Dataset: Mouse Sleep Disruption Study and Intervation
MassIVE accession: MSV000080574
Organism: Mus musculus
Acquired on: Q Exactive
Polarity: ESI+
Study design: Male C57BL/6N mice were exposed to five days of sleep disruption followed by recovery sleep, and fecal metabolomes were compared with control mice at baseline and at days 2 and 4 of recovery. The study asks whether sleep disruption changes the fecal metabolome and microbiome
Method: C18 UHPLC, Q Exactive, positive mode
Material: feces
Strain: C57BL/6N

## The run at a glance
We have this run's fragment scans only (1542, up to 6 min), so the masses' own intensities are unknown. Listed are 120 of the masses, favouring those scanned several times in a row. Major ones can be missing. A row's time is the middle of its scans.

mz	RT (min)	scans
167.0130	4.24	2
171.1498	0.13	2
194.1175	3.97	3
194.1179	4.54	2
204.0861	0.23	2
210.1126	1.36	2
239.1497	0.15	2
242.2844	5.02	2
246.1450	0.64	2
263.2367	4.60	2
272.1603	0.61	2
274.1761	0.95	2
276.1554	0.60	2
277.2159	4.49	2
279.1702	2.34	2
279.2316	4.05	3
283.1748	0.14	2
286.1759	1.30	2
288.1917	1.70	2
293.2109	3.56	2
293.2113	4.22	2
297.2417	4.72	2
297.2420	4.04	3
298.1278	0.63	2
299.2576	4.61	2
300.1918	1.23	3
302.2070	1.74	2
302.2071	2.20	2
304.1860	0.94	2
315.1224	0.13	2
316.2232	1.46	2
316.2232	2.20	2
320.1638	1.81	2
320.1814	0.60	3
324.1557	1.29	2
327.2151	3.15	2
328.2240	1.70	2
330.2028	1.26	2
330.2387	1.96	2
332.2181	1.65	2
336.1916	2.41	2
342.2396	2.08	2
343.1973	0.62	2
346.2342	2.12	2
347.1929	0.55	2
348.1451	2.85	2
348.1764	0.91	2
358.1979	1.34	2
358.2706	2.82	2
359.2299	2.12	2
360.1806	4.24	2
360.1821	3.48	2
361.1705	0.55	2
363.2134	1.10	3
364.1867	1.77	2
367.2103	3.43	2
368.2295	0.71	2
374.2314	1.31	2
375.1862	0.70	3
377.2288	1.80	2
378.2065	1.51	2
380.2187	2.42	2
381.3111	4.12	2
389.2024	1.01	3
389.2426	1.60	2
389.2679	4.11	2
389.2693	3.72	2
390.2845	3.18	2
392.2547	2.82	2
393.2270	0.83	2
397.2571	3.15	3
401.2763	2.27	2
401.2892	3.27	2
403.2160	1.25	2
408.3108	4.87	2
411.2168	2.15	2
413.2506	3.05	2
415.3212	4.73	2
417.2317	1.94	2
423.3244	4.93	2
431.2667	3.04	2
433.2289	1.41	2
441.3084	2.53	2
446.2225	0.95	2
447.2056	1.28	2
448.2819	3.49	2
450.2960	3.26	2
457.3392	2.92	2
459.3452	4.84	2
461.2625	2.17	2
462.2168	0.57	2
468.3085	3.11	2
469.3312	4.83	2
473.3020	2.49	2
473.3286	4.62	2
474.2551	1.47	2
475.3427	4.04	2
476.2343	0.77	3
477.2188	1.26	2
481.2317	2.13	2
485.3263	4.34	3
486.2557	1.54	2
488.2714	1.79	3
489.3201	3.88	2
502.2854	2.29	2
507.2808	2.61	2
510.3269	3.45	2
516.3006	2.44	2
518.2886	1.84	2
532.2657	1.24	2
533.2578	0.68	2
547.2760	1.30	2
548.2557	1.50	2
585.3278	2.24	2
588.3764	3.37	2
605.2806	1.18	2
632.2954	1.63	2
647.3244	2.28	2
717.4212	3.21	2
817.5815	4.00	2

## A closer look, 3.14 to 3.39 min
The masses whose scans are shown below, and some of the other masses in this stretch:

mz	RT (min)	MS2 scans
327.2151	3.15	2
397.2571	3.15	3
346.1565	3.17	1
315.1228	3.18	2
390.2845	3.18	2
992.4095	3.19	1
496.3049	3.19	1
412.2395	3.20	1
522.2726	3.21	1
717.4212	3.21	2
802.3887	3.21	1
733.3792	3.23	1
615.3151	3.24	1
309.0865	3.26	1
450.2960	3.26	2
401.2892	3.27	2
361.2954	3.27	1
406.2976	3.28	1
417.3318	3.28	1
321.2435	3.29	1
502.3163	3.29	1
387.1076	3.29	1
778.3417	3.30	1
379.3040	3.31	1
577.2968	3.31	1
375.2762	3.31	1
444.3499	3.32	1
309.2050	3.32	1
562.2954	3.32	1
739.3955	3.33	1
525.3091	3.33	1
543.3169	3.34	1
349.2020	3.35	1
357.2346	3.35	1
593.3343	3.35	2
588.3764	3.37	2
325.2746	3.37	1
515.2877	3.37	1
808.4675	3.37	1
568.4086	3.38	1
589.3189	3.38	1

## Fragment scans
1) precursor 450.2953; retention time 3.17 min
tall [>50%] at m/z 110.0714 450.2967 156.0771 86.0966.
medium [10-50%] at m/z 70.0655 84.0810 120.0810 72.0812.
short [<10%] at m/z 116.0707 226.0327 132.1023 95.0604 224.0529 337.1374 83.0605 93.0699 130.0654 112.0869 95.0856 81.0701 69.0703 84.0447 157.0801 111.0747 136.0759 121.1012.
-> Best ion formula, uncertain: C24H40N3O5+. A better scan would help confirm this. Estimated probability 0.88.
Assigned peaks: m/z 450.2967 C24H40N3O5+ precursor | m/z 156.0771 C6H10N3O2+ | m/z 132.1023 C6H14NO2+ | m/z 130.0654 C9H8N+ | m/z 116.0707 C5H10NO2+ | m/z 112.0869 C5H10N3+ | m/z 110.0714 C5H8N3+ | m/z 95.0856 C7H11+ | m/z 95.0604 C5H7N2+ | m/z 93.0699 C7H9+ | m/z 86.0966 C5H12N+ | m/z 84.0810 C5H10N+ | m/z 83.0605 C4H7N2+ | m/z 72.0812 C4H10N+ | m/z 70.0655 C4H8N+

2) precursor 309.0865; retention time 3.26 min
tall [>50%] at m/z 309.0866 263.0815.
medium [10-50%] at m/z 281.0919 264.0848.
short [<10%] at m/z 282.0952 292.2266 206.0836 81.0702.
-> Likely Flazin, O=C(O)c1cc2c([nH]c3ccccc32)c(-c2ccc(CO)o2)n1 (C17H12N2O4, [M+H]+). Estimated probability 0.74.
Possible structures for C17H12N2O4 [M+H]+ (probability): Flazin, O=C(O)c1cc2c([nH]c3ccccc32)c(-c2ccc(CO)o2)n1: 74% | not listed: 26%
Assigned peaks: m/z 309.0866 C17H13N2O4+ precursor | m/z 281.0919 C16H13N2O3+ loss of CO | m/z 263.0815 C16H11N2O2+ loss of CH2O2

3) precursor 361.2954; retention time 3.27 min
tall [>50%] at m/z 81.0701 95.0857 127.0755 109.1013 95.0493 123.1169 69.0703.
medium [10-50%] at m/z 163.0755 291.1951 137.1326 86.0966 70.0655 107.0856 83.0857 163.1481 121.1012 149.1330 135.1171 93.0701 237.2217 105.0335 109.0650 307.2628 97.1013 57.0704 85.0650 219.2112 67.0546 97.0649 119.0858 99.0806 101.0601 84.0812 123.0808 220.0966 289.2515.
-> Precursor loses 3 H2O to 307.2628. Small ions: 149.1330 C11H17+, 137.1326 C10H17+, 135.1171 C10H15+, 127.0755 C7H11O2+, 123.1169 C9H15+, 123.0808 C8H11O+, 121.1012 C9H13+, 119.0858 C9H11+, 109.1013 C8H13+, 109.0650 C7H9O+, 107.0856 C8H11+, 101.0601 C5H9O2+, 99.0806 C6H11O+, 97.1013 C7H13+, 97.0649 C6H9O+, 95.0857 C7H11+, 95.0493 C6H7O+, 93.0701 C7H9+, 86.0966 C5H12N+, 85.0650 C5H9O+, 84.0812 C5H10N+, 83.0857 C6H11+, 81.0701 C6H9+, 70.0655 C4H8N+, 69.0703 C5H9+, 67.0546 C5H7+, 57.0704 C4H9+. Often a marker: 86.0966 (leucine or isoleucine immonium), 70.0655 (proline immonium); isomers are possible.

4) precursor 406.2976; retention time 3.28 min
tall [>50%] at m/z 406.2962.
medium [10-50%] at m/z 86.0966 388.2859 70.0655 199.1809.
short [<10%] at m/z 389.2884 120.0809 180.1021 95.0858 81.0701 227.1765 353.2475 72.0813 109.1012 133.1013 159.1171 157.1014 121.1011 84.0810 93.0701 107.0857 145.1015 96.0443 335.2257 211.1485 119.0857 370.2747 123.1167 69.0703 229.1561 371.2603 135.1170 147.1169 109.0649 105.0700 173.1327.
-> Candidate ion formulas, none certain: C24H40NO4+, score 0.72. Assuming C24H40NO4+: assigned product ions: 388.2859 C24H38NO3+, 371.2603 C24H35O3+, 370.2747 C24H36NO2+, 353.2475 C24H33O2+, 211.1485 C16H19+, 180.1021 C10H14NO2+, 173.1327 C13H17+, 159.1171 C12H15+, 157.1014 C12H13+, 147.1169 C11H15+, 145.1015 C11H13+, 135.1170 C10H15+, 133.1013 C10H13+, 123.1167 C9H15+, 121.1011 C9H13+, 119.0857 C9H11+, 109.1012 C8H13+, 109.0649 C7H9O+, 107.0857 C8H11+, 105.0700 C8H9+, 96.0443 C5H6NO+, 95.0858 C7H11+, 93.0701 C7H9+, 86.0966 C5H12N+, 84.0810 C5H10N+, 81.0701 C6H9+, 72.0813 C4H10N+, 70.0655 C4H8N+, 69.0703 C5H9+. Precursor loses H2O to 388.2859.

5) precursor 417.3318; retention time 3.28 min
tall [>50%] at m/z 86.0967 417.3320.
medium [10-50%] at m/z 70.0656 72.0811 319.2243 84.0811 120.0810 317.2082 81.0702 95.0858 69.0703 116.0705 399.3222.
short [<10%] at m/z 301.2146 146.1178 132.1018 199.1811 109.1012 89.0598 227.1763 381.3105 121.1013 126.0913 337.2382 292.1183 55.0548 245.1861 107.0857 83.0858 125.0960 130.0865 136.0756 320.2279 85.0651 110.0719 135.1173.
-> C22H45N2O5+; most likely C22H44N2O5 as [M+H]+. No structure assigned. A better scan would help confirm this. Estimated probability 0.81.
Assigned peaks: m/z 417.3320 C22H45N2O5+ precursor | m/z 399.3222 C22H43N2O4+ loss of H2O | m/z 381.3105 C22H41N2O3+ loss of 2 H2O | m/z 319.2243 C15H31N2O5+ loss of C7H14 | m/z 317.2082 C15H29N2O5+ | m/z 245.1861 C12H25N2O3+ | m/z 227.1763 C12H23N2O2+ | m/z 199.1811 C11H23N2O+ | m/z 146.1178 C7H16NO2+ | m/z 132.1018 C6H14NO2+ | m/z 126.0913 C7H12NO+ | m/z 125.0960 C8H13O+ | m/z 121.1013 C9H13+ | m/z 116.0705 C5H10NO2+ | m/z 109.1012 C8H13+ | m/z 107.0857 C8H11+ | m/z 95.0858 C7H11+ | m/z 86.0967 C5H12N+ | m/z 84.0811 C5H10N+ | m/z 83.0858 C6H11+ | m/z 81.0702 C6H9+ | m/z 72.0811 C4H10N+ | m/z 70.0656 C4H8N+ | m/z 69.0703 C5H9+ | m/z 55.0548 C4H7+

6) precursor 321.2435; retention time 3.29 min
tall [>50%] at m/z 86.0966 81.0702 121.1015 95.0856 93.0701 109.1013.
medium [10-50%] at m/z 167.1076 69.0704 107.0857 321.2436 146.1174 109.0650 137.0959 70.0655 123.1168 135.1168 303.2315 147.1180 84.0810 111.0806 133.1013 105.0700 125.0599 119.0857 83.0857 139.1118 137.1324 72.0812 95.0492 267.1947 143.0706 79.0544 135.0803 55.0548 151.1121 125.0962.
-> Small ions: 167.1076 C10H15O2+, 151.1121 C10H15O+, 143.0706 C7H11O3+, 137.1324 C10H17+, 135.1168 C10H15+, 133.1013 C10H13+, 125.0599 C7H9O2+, 123.1168 C9H15+, 121.1015 C9H13+, 119.0857 C9H11+, 111.0806 C7H11O+, 109.1013 C8H13+, 109.0650 C7H9O+, 107.0857 C8H11+, 105.0700 C8H9+, 95.0856 C7H11+, 93.0701 C7H9+, 86.0966 C5H12N+, 84.0810 C5H10N+, 83.0857 C6H11+, 81.0702 C6H9+, 79.0544 C6H7+, 72.0812 C4H10N+, 70.0655 C4H8N+, 69.0704 C5H9+, 55.0548 C4H7+. Often a marker: 86.0966 (leucine or isoleucine immonium), 84.0810 (lysine or pipecolate immonium), 70.0655 (proline immonium); isomers are possible.

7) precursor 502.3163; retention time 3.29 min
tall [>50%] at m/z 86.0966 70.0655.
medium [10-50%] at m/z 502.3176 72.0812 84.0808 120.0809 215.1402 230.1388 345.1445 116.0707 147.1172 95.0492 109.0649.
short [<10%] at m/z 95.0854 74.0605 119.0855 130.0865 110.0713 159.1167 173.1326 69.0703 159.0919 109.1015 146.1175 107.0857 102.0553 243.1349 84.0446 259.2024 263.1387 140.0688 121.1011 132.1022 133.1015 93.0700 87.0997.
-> Small ions: 173.1326 C13H17+, 159.1167 C12H15+, 159.0919 C10H11N2+, 147.1172 C11H15+, 133.1015 C10H13+, 132.1022 C6H14NO2+, 130.0865 C6H12NO2+, 121.1011 C9H13+, 119.0855 C9H11+, 116.0707 C5H10NO2+, 110.0713 C5H8N3+, 109.1015 C8H13+, 109.0649 C7H9O+, 107.0857 C8H11+, 102.0553 C4H8NO2+, 95.0854 C7H11+, 93.0700 C7H9+, 86.0966 C5H12N+, 84.0808 C5H10N+, 84.0446 C4H6NO+, 74.0605 C3H8NO+, 72.0812 C4H10N+, 70.0655 C4H8N+, 69.0703 C5H9+. Often a marker: 86.0966 (leucine or isoleucine immonium), 84.0808 (lysine or pipecolate immonium), 70.0655 (proline immonium); isomers are possible.

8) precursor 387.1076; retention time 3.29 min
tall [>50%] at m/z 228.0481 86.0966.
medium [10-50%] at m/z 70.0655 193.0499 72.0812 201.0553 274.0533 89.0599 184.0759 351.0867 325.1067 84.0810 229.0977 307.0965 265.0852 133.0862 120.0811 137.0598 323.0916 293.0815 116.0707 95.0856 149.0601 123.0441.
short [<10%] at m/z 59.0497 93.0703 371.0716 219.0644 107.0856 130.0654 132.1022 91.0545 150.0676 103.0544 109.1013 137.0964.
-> Precursor loses 2 H2O to 351.0867, CH2O2 + H2O to 323.0916. Small ions: 137.0964 C9H13O+, 133.0862 C6H13O3+, 132.1022 C6H14NO2+, 130.0654 C9H8N+, 116.0707 C5H10NO2+, 109.1013 C8H13+, 107.0856 C8H11+, 103.0544 C8H7+, 95.0856 C7H11+, 93.0703 C7H9+, 91.0545 C7H7+, 89.0599 C4H9O2+, 86.0966 C5H12N+, 84.0810 C5H10N+, 72.0812 C4H10N+, 70.0655 C4H8N+, 59.0497 C3H7O+. Often a marker: 133.0862 (polyethylene glycol unit), 89.0599 (polyethylene glycol unit), 84.0810 (lysine or pipecolate immonium); isomers are possible.

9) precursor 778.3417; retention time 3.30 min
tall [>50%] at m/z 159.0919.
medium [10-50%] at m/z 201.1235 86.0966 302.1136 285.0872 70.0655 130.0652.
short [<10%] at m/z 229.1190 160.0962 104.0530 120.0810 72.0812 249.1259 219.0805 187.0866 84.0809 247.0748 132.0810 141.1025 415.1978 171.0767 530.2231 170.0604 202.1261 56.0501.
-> Small ions: 159.0919 C10H11N2+, 130.0652 C9H8N+, 86.0966 C5H12N+, 72.0812 C4H10N+, 70.0655 C4H8N+. Often a marker: 159.0919 (tryptophan immonium), 86.0966 (leucine or isoleucine immonium); isomers are possible.

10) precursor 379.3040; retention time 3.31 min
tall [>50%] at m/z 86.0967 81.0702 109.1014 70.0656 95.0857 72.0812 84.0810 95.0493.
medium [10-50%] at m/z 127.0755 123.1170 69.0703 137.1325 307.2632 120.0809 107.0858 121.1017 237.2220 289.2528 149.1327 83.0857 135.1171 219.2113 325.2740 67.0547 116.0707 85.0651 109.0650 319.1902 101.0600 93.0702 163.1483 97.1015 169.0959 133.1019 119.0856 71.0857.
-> Best ion formula, uncertain: C23H40NO3+. What was isolated is the M+1 isotope of that ion. Estimated probability 0.74.

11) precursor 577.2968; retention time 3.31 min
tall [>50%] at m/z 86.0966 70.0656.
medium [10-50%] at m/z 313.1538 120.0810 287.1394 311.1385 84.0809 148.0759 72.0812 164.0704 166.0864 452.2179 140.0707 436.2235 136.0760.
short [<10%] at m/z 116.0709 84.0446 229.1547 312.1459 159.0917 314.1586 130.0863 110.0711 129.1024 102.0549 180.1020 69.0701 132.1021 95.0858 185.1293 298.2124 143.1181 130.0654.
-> Small ions: 159.0917 C10H11N2+, 136.0760 C8H10NO+, 116.0709 C5H10NO2+, 110.0711 C5H8N3+, 86.0966 C5H12N+, 84.0809 C5H10N+, 84.0446 C4H6NO+, 72.0812 C4H10N+, 70.0656 C4H8N+. Often a marker: 86.0966 (leucine or isoleucine immonium), 84.0809 (lysine or pipecolate immonium), 70.0656 (proline immonium); isomers are possible.

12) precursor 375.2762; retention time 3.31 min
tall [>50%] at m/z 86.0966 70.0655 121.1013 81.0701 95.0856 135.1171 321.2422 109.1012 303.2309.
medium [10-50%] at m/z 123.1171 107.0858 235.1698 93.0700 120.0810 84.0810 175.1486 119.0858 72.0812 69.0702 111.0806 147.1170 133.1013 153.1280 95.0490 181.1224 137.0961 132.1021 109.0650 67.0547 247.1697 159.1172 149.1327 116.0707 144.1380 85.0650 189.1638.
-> Candidate ion formulas, none certain: C21H35N4O2+, score 0.19. Small ions: 159.1172 C12H15+, 153.1280 C10H17O+, 149.1327 C11H17+, 147.1170 C11H15+, 135.1171 C10H15+, 133.1013 C10H13+, 132.1021 C6H14NO2+, 123.1171 C9H15+, 121.1013 C9H13+, 119.0858 C9H11+, 116.0707 C5H10NO2+, 111.0806 C7H11O+, 109.1012 C8H13+, 109.0650 C7H9O+, 107.0858 C8H11+, 95.0856 C7H11+, 93.0700 C7H9+, 86.0966 C5H12N+, 85.0650 C5H9O+, 84.0810 C5H10N+, 81.0701 C6H9+, 72.0812 C4H10N+, 70.0655 C4H8N+, 69.0702 C5H9+, 67.0547 C5H7+. Often a marker: 86.0966 (leucine or isoleucine immonium), 84.0810 (lysine or pipecolate immonium), 70.0655 (proline immonium); isomers are possible.

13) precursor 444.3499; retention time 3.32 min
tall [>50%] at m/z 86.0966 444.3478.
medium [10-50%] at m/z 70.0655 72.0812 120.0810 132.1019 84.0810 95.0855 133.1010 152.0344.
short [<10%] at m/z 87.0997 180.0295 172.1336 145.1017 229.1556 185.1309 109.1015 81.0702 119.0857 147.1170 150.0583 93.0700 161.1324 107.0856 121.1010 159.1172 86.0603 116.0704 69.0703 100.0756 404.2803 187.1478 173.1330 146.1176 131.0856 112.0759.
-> Best ion formula, uncertain: C28H46NO3+. Estimated probability 0.72.
Assigned peaks: m/z 444.3478 C28H46NO3+ precursor | m/z 187.1478 C14H19+ | m/z 173.1330 C13H17+ | m/z 172.1336 C9H18NO2+ | m/z 161.1324 C12H17+ | m/z 159.1172 C12H15+ | m/z 152.0344 C7H6NO3+ | m/z 147.1170 C11H15+ | m/z 146.1176 C7H16NO2+ | m/z 145.1017 C11H13+ | m/z 133.1010 C10H13+ | m/z 132.1019 C6H14NO2+ | m/z 131.0856 C10H11+ | m/z 121.1010 C9H13+ | m/z 119.0857 C9H11+ | m/z 116.0704 C5H10NO2+ | m/z 112.0759 C6H10NO+ | m/z 109.1015 C8H13+ | m/z 107.0856 C8H11+ | m/z 100.0756 C5H10NO+ | m/z 95.0855 C7H11+ | m/z 93.0700 C7H9+ | m/z 86.0966 C5H12N+ | m/z 86.0603 C4H8NO+ | m/z 84.0810 C5H10N+ | m/z 81.0702 C6H9+ | m/z 72.0812 C4H10N+ | m/z 70.0655 C4H8N+ | m/z 69.0703 C5H9+

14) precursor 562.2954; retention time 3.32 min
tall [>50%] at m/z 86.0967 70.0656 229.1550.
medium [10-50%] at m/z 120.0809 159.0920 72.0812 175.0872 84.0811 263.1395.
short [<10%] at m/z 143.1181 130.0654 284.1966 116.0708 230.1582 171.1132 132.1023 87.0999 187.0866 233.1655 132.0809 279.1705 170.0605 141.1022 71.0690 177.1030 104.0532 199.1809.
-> Candidate ion formulas, none certain: C29H44N3O6S+, score 0.10. Small ions: 159.0920 C10H11N2+, 143.1181 C7H15N2O+, 132.1023 C6H14NO2+, 132.0809 C9H10N+, 130.0654 C9H8N+, 116.0708 C5H10NO2+, 86.0967 C5H12N+, 84.0811 C5H10N+, 72.0812 C4H10N+, 70.0656 C4H8N+. Often a marker: 159.0920 (tryptophan immonium), 86.0967 (leucine or isoleucine immonium), 70.0656 (proline immonium); isomers are possible.

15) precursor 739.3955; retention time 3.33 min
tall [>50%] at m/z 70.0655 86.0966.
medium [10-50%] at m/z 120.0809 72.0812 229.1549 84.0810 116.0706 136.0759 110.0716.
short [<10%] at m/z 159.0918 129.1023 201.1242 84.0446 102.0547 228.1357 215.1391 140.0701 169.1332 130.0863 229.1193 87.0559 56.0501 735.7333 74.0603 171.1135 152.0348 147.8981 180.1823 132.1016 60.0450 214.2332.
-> Small ions: 159.0918 C10H11N2+, 136.0759 C8H10NO+, 116.0706 C5H10NO2+, 86.0966 C5H12N+, 84.0810 C5H10N+, 84.0446 C4H6NO+, 72.0812 C4H10N+, 70.0655 C4H8N+. Often a marker: 86.0966 (leucine or isoleucine immonium), 84.0810 (lysine or pipecolate immonium), 70.0655 (proline immonium); isomers are possible.

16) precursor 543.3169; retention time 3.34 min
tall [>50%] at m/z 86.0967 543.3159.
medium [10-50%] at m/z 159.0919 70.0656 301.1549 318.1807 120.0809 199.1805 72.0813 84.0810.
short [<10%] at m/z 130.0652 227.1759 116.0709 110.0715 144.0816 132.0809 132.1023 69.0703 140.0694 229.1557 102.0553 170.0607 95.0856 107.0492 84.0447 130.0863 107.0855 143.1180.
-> Best ion formula, uncertain: C29H43N4O6+. This ion alone may not settle the call. Estimated probability 0.54.
Assigned peaks: m/z 543.3159 C29H43N4O6+ precursor | m/z 318.1807 C17H24N3O3+ | m/z 301.1549 C17H21N2O3+ | m/z 229.1557 C11H21N2O3+ | m/z 227.1759 C12H23N2O2+ | m/z 199.1805 C11H23N2O+ | m/z 159.0919 C10H11N2+ | m/z 144.0816 C10H10N+ | m/z 132.1023 C6H14NO2+ | m/z 132.0809 C9H10N+ | m/z 130.0652 C9H8N+ | m/z 116.0709 C5H10NO2+ | m/z 110.0715 C5H8N3+ | m/z 86.0967 C5H12N+ | m/z 84.0810 C5H10N+ | m/z 72.0813 C4H10N+ | m/z 70.0656 C4H8N+ | m/z 69.0703 C5H9+

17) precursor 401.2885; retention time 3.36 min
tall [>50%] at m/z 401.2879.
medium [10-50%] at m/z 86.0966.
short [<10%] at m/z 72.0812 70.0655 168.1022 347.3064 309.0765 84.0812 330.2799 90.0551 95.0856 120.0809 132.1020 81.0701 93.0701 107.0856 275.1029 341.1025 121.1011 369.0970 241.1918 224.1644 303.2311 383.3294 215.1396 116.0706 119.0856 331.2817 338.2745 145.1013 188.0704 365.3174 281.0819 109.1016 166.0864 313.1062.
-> Small ions: 145.1013 C11H13+, 121.1011 C9H13+, 119.0856 C9H11+, 116.0706 C5H10NO2+, 109.1016 C8H13+, 107.0856 C8H11+, 95.0856 C7H11+, 93.0701 C7H9+, 90.0551 C3H8NO2+, 86.0966 C5H12N+, 84.0812 C5H10N+, 81.0701 C6H9+, 72.0812 C4H10N+, 70.0655 C4H8N+. Often a marker: 86.0966 (leucine or isoleucine immonium), 84.0812 (lysine or pipecolate immonium), 70.0655 (proline immonium); isomers are possible.

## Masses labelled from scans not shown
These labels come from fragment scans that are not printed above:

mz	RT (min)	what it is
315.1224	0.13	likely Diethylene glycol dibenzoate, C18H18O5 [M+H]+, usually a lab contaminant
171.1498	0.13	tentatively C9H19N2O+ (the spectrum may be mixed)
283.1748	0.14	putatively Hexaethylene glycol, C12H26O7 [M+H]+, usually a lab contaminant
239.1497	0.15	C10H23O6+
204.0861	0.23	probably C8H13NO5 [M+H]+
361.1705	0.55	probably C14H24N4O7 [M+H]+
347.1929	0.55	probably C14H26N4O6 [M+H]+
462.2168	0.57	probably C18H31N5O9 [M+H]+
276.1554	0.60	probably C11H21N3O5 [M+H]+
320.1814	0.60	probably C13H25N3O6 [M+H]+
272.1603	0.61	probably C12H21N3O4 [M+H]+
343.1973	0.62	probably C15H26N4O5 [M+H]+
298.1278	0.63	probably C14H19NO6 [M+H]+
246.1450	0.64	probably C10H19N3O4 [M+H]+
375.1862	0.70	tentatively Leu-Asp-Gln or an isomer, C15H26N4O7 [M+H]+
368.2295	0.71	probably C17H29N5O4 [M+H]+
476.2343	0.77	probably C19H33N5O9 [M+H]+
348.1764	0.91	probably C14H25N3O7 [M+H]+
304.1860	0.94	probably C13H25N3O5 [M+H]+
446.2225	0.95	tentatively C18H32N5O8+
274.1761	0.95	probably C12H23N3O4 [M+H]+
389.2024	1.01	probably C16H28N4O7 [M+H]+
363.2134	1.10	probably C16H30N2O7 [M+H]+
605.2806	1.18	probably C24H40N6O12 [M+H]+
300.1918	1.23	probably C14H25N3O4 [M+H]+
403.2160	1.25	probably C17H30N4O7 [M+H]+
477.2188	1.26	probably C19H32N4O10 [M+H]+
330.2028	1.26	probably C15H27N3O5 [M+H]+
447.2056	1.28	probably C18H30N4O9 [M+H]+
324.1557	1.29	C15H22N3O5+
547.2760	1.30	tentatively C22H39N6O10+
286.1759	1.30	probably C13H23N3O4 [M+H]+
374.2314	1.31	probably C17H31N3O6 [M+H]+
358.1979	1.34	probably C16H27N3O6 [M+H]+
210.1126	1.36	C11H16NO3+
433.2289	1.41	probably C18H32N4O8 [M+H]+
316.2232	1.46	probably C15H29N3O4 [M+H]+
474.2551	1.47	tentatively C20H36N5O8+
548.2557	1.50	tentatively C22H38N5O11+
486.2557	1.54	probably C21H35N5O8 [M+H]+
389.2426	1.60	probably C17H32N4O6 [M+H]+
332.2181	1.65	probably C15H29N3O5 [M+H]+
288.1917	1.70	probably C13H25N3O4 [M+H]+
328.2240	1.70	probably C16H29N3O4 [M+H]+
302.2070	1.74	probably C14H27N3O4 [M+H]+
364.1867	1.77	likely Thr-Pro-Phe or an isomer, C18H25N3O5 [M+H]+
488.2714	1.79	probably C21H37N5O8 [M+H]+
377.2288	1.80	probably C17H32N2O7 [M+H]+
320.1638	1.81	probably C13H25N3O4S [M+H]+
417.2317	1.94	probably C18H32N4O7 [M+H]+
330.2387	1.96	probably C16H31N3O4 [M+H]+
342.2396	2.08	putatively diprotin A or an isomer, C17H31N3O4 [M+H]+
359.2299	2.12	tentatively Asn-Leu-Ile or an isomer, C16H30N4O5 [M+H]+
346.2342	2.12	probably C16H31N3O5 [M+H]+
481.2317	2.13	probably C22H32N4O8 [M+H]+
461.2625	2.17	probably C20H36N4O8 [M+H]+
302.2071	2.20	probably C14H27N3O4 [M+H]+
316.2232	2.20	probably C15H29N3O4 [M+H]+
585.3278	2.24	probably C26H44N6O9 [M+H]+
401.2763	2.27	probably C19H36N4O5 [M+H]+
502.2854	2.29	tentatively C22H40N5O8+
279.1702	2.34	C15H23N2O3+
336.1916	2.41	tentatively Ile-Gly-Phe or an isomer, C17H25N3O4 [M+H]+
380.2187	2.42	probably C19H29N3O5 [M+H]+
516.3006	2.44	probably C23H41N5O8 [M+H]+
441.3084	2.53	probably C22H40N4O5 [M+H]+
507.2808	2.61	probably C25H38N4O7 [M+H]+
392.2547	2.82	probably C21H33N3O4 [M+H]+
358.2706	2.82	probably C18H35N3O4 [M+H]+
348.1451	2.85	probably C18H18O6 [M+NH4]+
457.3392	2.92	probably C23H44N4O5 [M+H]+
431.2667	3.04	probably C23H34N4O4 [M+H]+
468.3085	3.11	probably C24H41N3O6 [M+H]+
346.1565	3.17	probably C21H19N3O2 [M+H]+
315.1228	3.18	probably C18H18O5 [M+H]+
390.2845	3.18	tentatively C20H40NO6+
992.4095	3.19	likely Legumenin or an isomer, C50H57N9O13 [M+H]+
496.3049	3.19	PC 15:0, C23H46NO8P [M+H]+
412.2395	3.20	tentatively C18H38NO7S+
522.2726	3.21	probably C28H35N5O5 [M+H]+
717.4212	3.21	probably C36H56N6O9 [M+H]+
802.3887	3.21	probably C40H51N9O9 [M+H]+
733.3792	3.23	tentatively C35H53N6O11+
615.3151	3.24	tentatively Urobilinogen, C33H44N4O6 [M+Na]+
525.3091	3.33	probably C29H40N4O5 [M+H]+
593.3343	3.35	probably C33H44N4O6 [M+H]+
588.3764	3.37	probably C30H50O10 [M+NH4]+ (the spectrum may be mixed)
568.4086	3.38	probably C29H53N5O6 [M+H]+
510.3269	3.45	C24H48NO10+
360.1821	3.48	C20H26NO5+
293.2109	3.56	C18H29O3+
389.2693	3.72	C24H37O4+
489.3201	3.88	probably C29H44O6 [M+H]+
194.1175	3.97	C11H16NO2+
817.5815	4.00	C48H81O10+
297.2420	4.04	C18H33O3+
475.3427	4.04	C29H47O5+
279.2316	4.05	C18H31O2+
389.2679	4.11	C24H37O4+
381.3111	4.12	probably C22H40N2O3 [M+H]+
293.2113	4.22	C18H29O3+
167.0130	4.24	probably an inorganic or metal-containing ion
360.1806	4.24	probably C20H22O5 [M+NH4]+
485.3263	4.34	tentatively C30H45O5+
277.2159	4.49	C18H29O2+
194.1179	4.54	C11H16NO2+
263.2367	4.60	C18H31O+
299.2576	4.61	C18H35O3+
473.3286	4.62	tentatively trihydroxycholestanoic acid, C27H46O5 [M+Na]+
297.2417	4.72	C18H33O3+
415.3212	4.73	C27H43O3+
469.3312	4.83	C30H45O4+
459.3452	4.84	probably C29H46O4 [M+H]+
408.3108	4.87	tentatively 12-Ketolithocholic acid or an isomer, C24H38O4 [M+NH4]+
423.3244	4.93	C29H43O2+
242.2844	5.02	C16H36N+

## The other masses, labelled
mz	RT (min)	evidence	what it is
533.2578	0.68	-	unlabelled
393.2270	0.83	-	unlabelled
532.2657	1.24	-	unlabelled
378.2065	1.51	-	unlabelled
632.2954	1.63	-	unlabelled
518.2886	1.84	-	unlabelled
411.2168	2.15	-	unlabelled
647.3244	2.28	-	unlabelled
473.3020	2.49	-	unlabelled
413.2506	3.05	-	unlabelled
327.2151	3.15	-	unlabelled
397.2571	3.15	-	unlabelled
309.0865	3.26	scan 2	likely Flazin, C17H12N2O4 [M+H]+
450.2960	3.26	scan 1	tentatively C24H40N3O5+
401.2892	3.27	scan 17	unlabelled
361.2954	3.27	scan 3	unlabelled
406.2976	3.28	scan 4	unlabelled
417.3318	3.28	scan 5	probably C22H44N2O5 [M+H]+
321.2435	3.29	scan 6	unlabelled
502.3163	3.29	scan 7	unlabelled
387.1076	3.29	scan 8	unlabelled
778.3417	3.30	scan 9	unlabelled
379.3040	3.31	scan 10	perhaps an isotope peak of C23H40NO3+
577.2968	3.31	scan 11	unlabelled
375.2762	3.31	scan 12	unlabelled
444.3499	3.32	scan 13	tentatively C28H46NO3+
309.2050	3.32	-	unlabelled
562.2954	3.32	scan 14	unlabelled
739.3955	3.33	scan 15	unlabelled
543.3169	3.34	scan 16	tentatively C29H43N4O6+
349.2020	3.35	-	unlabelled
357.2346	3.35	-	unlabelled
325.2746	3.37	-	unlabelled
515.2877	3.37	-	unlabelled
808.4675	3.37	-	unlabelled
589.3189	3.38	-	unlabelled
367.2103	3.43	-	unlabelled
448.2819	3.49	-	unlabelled